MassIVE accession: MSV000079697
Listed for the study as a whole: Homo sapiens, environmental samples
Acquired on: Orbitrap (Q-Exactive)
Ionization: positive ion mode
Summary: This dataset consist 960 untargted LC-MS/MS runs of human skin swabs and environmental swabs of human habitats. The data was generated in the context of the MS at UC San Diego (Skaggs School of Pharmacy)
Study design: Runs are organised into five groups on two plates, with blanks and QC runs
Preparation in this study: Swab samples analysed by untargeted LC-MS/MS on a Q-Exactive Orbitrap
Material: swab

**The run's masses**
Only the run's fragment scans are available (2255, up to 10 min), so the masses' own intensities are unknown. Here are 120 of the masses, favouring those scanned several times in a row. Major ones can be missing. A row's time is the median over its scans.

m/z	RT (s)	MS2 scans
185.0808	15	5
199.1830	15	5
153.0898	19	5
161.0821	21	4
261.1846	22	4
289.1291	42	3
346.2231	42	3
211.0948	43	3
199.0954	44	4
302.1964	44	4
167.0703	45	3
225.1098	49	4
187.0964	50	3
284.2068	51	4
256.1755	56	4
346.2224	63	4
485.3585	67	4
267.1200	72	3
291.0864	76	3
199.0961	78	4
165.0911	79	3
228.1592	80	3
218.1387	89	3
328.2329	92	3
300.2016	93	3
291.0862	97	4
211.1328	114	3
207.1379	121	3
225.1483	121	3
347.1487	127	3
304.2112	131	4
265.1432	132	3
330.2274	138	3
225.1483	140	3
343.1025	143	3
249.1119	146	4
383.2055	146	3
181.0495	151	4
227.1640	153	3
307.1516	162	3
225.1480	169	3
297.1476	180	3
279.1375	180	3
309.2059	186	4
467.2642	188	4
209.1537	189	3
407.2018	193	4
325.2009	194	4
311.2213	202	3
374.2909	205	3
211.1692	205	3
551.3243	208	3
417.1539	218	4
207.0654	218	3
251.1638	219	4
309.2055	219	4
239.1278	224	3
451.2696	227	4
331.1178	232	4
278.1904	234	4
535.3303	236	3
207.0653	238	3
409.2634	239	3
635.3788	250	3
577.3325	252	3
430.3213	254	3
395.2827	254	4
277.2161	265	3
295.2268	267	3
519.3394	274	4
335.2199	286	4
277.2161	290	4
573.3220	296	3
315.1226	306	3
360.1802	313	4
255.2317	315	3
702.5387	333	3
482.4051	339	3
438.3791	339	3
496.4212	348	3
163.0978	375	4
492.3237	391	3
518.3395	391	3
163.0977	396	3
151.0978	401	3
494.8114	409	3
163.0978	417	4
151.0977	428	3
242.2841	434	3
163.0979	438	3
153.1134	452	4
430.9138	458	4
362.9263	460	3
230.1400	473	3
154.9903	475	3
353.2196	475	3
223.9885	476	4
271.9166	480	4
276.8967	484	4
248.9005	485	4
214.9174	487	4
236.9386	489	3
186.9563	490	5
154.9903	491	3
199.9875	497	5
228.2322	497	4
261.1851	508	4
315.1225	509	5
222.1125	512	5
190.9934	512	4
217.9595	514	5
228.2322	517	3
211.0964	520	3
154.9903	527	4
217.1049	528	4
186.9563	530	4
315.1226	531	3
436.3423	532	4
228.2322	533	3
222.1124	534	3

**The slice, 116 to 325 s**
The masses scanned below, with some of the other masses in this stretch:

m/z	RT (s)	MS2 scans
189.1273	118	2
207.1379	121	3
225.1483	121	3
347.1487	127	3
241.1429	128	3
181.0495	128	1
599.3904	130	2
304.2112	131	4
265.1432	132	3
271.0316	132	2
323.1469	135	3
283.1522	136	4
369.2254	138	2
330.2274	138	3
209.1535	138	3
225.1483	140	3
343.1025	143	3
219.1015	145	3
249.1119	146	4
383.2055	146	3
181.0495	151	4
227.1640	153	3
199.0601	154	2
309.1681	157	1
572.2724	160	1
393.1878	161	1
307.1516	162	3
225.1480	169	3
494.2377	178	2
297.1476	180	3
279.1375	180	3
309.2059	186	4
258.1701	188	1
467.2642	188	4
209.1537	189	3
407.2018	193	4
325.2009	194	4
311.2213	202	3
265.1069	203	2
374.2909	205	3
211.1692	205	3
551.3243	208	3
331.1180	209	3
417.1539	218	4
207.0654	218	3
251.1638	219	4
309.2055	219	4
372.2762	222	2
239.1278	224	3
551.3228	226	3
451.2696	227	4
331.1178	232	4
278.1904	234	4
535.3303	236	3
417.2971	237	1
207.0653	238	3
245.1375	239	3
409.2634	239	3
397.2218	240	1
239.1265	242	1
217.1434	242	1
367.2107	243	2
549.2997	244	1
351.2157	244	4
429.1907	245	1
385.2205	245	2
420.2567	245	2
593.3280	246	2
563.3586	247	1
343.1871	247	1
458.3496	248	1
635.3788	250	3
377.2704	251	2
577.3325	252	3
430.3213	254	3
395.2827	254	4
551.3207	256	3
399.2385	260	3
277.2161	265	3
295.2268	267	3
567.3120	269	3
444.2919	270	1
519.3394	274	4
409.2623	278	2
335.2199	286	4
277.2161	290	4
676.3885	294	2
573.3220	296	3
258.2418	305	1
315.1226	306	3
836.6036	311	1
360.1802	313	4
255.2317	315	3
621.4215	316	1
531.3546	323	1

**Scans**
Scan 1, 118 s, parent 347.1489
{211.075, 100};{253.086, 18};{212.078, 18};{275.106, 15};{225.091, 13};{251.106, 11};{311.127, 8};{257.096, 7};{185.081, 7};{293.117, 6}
[M+H]+ of C19H22O6; a weak lead is Oc1ccc2cc1-c1cc(ccc1O)CC(O)C(O)CC(O)C(O)C2 or something close to it.
Chance of each structure for C19H22O6 [M+H]+:
Oc1ccc2cc1-c1cc(ccc1O)CC(O)C(O)CC(O)C(O)C2 (35%)
Oc1ccc2cc1-c1cc(ccc1O)CC(O)C(O)C(O)CC(O)C2 (11%)
other (54%)

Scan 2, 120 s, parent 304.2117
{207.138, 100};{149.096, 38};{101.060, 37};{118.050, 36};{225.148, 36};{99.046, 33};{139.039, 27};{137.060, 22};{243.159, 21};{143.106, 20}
Tentative composition C15H30NO5+. A better scan would help confirm this.

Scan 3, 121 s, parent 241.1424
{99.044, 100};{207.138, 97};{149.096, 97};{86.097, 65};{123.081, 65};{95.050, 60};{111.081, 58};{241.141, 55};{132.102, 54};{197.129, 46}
Low-mass fragments fit 132.102 C6H14NO2+, 111.081 C7H11O+, 99.044 C5H7O2+, 95.050 C6H7O+, 86.097 C5H12N+.

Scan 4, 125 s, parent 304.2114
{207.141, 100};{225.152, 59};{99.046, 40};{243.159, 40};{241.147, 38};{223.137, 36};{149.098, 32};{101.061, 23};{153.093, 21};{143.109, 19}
Tentative composition C15H30NO5+. A better scan would help confirm this. Some main peaks are unassigned, so the spectrum may be mixed.

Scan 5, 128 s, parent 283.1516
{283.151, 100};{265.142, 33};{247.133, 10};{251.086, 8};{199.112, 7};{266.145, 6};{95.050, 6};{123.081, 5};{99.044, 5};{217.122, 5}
Precursor loses H2O to 265.142. Tentative composition C13H24NaO5+. A better scan would help confirm this.

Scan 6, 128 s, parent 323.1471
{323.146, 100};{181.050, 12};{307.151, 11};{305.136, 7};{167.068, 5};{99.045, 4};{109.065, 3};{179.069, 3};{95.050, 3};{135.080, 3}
Tentative composition C15H24NaO6+. A better scan would help confirm this.

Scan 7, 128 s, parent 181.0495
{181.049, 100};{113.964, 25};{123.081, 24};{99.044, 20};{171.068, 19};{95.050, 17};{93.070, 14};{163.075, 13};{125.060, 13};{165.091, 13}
Precursor loses C3H2O3 to 95.050. The ion is C9H9O4+.

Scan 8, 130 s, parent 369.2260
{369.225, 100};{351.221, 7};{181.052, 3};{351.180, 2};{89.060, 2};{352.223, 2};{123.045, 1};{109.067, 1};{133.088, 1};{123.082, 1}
Tentative composition C18H34NaO6+. A better scan would help confirm this.

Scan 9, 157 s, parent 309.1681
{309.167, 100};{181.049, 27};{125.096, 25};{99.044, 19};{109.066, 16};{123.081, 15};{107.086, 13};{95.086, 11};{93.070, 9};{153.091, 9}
Low-mass fragments fit 107.086 C8H11+, 99.044 C5H7O2+, 95.086 C7H11+, 93.070 C7H9+.

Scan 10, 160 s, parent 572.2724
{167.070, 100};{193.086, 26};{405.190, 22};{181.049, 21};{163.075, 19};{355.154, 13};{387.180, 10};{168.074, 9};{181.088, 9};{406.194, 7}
[M+NH4]+ of C27H38O12; a weak lead is Ssioriside, COc1cc(CC(CO)C(COC2OCC(O)C(O)C2O)Cc2cc(OC)c(O)c(OC)c2)cc(OC)c1O or something close to it. Class: Lignan glycosides.

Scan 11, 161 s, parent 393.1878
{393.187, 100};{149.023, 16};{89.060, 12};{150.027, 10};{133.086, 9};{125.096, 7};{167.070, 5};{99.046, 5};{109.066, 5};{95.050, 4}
Tentative composition C19H30NaO7+. A better scan would help confirm this.

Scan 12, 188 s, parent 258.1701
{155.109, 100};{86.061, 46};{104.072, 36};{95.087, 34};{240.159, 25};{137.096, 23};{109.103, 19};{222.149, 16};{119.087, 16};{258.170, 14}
Precursor loses H2O to 240.159, 2 H2O to 222.149. The ion is C13H24NO4+. A better scan would help confirm this. Some main peaks are unassigned, so the spectrum may be mixed.

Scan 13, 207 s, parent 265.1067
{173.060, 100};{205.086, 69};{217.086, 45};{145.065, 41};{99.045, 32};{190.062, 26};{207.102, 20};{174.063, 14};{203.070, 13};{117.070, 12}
Precursor loses C2H4O2 to 205.086. Likely formula C14H16O5 ([M+H]+, ion C14H17O5+).

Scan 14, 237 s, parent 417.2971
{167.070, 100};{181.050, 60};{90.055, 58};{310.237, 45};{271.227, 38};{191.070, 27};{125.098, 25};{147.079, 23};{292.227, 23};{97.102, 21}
Low-mass fragments fit 97.102 C7H13+, 90.055 C3H8NO2+.

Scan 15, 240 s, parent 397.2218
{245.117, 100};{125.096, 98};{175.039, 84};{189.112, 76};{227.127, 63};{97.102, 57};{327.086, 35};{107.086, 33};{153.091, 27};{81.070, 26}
Low-mass fragments fit 107.086 C8H11+, 97.102 C7H13+, 81.070 C6H9+. Candidate ion formulas, none certain: C21H33O7+ 0.49.

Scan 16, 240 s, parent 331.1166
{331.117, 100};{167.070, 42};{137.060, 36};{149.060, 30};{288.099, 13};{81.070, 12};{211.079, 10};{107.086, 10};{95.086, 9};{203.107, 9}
Likely formula C18H18O6 ([M+H]+, ion C18H19O6+).

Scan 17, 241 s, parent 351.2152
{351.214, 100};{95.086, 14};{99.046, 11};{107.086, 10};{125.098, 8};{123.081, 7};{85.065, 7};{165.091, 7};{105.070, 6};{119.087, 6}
Low-mass fragments fit 107.086 C8H11+, 105.070 C8H9+, 95.086 C7H11+, 85.065 C5H9O+.

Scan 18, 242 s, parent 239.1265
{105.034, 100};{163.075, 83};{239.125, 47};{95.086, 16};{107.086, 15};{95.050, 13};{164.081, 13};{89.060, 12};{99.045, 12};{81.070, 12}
Likely formula C13H18O4 ([M+H]+, ion C13H19O4+). A better scan would help confirm this.
Chance of each structure for C13H18O4 [M+H]+:
1-(2-hydroxypropoxy)propan-2-yl benzoate, CC(O)COCC(C)OC(=O)c1ccccc1 (10%)
(1,4-dihydroxy-2,3-dimethylbutyl) benzoate, CC(CO)C(C)C(O)OC(=O)c1ccccc1 (3%)
other (87%)

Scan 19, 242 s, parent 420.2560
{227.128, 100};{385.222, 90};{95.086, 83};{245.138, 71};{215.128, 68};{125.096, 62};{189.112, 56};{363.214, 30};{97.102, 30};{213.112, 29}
Low-mass fragments fit 97.102 C7H13+, 95.086 C7H11+.

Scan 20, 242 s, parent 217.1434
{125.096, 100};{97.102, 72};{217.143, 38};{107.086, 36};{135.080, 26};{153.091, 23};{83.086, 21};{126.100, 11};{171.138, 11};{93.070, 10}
Precursor loses CH2O2 to 171.138. [M+H]+ of C11H20O4; best candidate, uncertain: azelaic acid monoethyl ester, CCOC(=O)CCCCCCCC(=O)O.
Chance of each structure for C11H20O4 [M+H]+:
azelaic acid monoethyl ester, CCOC(=O)CCCCCCCC(=O)O (55%)
Undecanedioic acid, O=C(O)CCCCCCCCCC(=O)O (3%)
other (42%)

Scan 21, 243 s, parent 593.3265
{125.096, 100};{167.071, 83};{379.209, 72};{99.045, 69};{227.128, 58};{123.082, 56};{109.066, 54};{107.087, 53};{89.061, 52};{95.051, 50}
Low-mass fragments fit 99.045 C5H7O2+.

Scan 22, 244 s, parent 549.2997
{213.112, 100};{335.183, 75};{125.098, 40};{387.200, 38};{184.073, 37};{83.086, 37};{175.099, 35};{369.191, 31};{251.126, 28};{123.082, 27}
Low-mass fragments fit 83.086 C6H11+.

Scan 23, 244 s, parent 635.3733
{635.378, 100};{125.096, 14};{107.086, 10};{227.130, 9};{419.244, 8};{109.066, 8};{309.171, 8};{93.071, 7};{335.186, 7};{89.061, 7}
Low-mass fragments fit 109.066 C7H9O+, 107.086 C8H11+, 89.061 C4H9O2+.

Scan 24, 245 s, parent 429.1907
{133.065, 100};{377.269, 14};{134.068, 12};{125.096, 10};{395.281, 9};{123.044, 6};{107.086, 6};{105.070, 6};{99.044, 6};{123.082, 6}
Tentative composition C24H29O7+. A better scan would help confirm this.

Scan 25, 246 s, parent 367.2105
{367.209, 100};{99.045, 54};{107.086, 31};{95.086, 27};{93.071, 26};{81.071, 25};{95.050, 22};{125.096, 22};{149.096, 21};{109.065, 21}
Low-mass fragments fit 107.086 C8H11+, 99.045 C5H7O2+, 95.086 C7H11+, 95.050 C6H7O+, 81.071 C6H9+. Candidate ion formulas, none certain: C20H31O6+ 0.71.

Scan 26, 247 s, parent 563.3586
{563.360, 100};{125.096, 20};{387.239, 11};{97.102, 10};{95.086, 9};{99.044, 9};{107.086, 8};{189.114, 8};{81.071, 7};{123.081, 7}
Low-mass fragments fit 107.086 C8H11+, 99.044 C5H7O2+, 97.102 C7H13+, 95.086 C7H11+, 81.071 C6H9+.

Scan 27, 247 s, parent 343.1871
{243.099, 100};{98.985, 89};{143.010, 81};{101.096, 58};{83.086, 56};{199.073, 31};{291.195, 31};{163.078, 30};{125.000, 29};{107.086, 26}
Low-mass fragments fit 107.086 C8H11+, 101.096 C6H13O+, 83.086 C6H11+. Candidate ion formulas, none certain: C14H32O7P+ 0.10.

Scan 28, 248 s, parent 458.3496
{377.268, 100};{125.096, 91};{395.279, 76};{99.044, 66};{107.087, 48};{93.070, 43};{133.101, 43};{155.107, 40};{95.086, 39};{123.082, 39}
Low-mass fragments fit 133.101 C10H13+, 99.044 C5H7O2+, 95.086 C7H11+, 93.070 C7H9+.

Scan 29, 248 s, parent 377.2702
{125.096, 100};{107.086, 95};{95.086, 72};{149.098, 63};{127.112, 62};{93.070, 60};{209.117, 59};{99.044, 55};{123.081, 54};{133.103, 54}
Tentative composition C23H37O4+. A better scan would help confirm this.

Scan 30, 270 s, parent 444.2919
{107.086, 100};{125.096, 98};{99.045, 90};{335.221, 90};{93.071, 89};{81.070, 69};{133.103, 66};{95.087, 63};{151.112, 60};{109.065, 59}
Low-mass fragments fit 151.112 C10H15O+, 109.065 C7H9O+, 107.086 C8H11+, 81.070 C6H9+.

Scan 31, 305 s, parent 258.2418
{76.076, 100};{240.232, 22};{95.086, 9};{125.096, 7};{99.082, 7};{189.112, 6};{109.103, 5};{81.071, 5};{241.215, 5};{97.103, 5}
Precursor loses H2O to 240.232. Likely formula C15H31NO2 ([M+H]+, ion C15H32NO2+). A better scan would help confirm this.

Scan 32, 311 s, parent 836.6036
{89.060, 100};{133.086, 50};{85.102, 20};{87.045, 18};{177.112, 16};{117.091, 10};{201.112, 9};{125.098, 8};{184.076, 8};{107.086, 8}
Low-mass fragments fit 133.086 C6H13O3+, 117.091 C6H13O2+, 89.060 C4H9O2+, 87.045 C4H7O2+, 85.102 C6H13+.

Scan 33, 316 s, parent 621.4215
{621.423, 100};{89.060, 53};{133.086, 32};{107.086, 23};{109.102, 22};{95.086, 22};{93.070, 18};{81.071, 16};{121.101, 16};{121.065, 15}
Low-mass fragments fit 133.086 C6H13O3+, 109.102 C8H13+, 107.086 C8H11+, 95.086 C7H11+, 89.060 C4H9O2+. Candidate ion formulas, none certain: C32H61O11+ 0.59; C33H57N4O7+ 0.14. Top candidate: [M+H]+ of C32H60O11.

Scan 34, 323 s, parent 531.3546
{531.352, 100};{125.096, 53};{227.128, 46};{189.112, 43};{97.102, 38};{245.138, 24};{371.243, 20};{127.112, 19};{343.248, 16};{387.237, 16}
Tentative composition C28H51O9+.

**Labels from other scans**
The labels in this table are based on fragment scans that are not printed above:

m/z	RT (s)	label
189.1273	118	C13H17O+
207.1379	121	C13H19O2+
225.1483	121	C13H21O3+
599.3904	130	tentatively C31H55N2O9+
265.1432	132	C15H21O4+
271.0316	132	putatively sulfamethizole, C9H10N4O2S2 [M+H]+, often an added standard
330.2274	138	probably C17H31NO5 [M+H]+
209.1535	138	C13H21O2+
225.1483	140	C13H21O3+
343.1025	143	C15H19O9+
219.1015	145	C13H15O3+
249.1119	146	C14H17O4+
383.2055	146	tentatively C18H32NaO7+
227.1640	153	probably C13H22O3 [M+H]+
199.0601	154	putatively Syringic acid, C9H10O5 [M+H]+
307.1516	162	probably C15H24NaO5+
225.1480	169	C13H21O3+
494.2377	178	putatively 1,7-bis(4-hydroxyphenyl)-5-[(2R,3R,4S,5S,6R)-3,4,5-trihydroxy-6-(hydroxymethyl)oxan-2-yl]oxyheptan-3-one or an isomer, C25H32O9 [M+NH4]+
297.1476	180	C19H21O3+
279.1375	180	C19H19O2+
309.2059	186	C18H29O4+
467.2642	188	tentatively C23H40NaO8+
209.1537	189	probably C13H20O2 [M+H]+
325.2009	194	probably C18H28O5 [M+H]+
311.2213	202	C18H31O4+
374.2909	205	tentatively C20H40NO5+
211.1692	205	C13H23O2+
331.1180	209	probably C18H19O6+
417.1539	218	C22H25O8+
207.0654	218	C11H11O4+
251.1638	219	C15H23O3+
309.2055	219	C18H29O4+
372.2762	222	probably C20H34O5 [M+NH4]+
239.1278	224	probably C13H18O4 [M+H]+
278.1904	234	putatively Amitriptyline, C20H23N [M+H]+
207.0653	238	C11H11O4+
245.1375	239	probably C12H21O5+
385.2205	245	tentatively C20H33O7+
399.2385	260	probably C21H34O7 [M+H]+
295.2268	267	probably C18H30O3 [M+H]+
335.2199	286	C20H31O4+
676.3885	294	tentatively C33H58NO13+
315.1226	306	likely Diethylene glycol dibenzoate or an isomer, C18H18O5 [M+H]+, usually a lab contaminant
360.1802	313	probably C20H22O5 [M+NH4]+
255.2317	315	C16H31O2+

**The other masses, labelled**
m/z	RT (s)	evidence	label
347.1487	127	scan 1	tentatively Oc1ccc2cc1-c1cc(ccc1O)CC(O)C(O)CC(O)C(O)C2 or an isomer, C19H22O6 [M+H]+
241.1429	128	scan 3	unknown
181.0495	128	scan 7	probably C9H9O4+
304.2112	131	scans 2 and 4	tentatively C15H30NO5+
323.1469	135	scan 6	tentatively C15H24NaO6+
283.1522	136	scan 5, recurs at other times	tentatively C13H24NaO5+ (perhaps background, or a peak's tail)
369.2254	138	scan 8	tentatively C18H34NaO6+
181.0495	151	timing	probably [M+H-H2O]+ of the molecule that gives 199.0601 (putatively Syringic acid)
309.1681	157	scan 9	unknown
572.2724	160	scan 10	tentatively Ssioriside or an isomer, C27H38O12 [M+NH4]+
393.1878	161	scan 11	tentatively C19H30NaO7+
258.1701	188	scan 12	probably C13H24NO4+ (the spectrum may be mixed)
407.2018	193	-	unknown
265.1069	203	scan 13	probably C14H16O5 [M+H]+
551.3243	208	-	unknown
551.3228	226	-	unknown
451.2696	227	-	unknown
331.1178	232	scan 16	probably C18H18O6 [M+H]+
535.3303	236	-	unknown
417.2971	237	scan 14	unknown
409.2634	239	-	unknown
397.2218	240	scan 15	unknown
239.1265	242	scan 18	probably C13H18O4 [M+H]+
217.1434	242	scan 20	tentatively azelaic acid monoethyl ester, C11H20O4 [M+H]+
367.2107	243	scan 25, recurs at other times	unknown (perhaps background, or a peak's tail)
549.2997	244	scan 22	unknown
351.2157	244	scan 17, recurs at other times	unknown (perhaps background, or a peak's tail)
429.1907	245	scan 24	tentatively C24H29O7+
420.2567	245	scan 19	unknown
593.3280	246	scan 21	unknown
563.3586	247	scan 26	unknown
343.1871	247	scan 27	unknown
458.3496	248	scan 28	unknown
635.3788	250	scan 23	unknown
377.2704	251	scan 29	tentatively C23H37O4+
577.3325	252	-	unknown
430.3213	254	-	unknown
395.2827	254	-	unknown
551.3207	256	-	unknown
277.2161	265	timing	probably [M+H-H2O]+ of the molecule that gives 295.2268 (C18H30O3)
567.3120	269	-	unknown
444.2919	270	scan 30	unknown
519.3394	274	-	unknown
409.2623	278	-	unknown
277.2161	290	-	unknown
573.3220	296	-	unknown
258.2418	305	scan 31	probably C15H31NO2 [M+H]+
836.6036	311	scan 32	unknown
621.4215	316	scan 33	unknown
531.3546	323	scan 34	tentatively C28H51O9+

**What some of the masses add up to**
- At 154 s, 2 masses probably come from one molecule, putatively Syringic acid (C9H10O5): 199.0601 [M+H]+ and 181.0495 [M+H-H2O]+.
- At 267 s, 2 masses probably come from one molecule, C18H30O3: 295.2268 [M+H]+ and 277.2161 [M+H-H2O]+.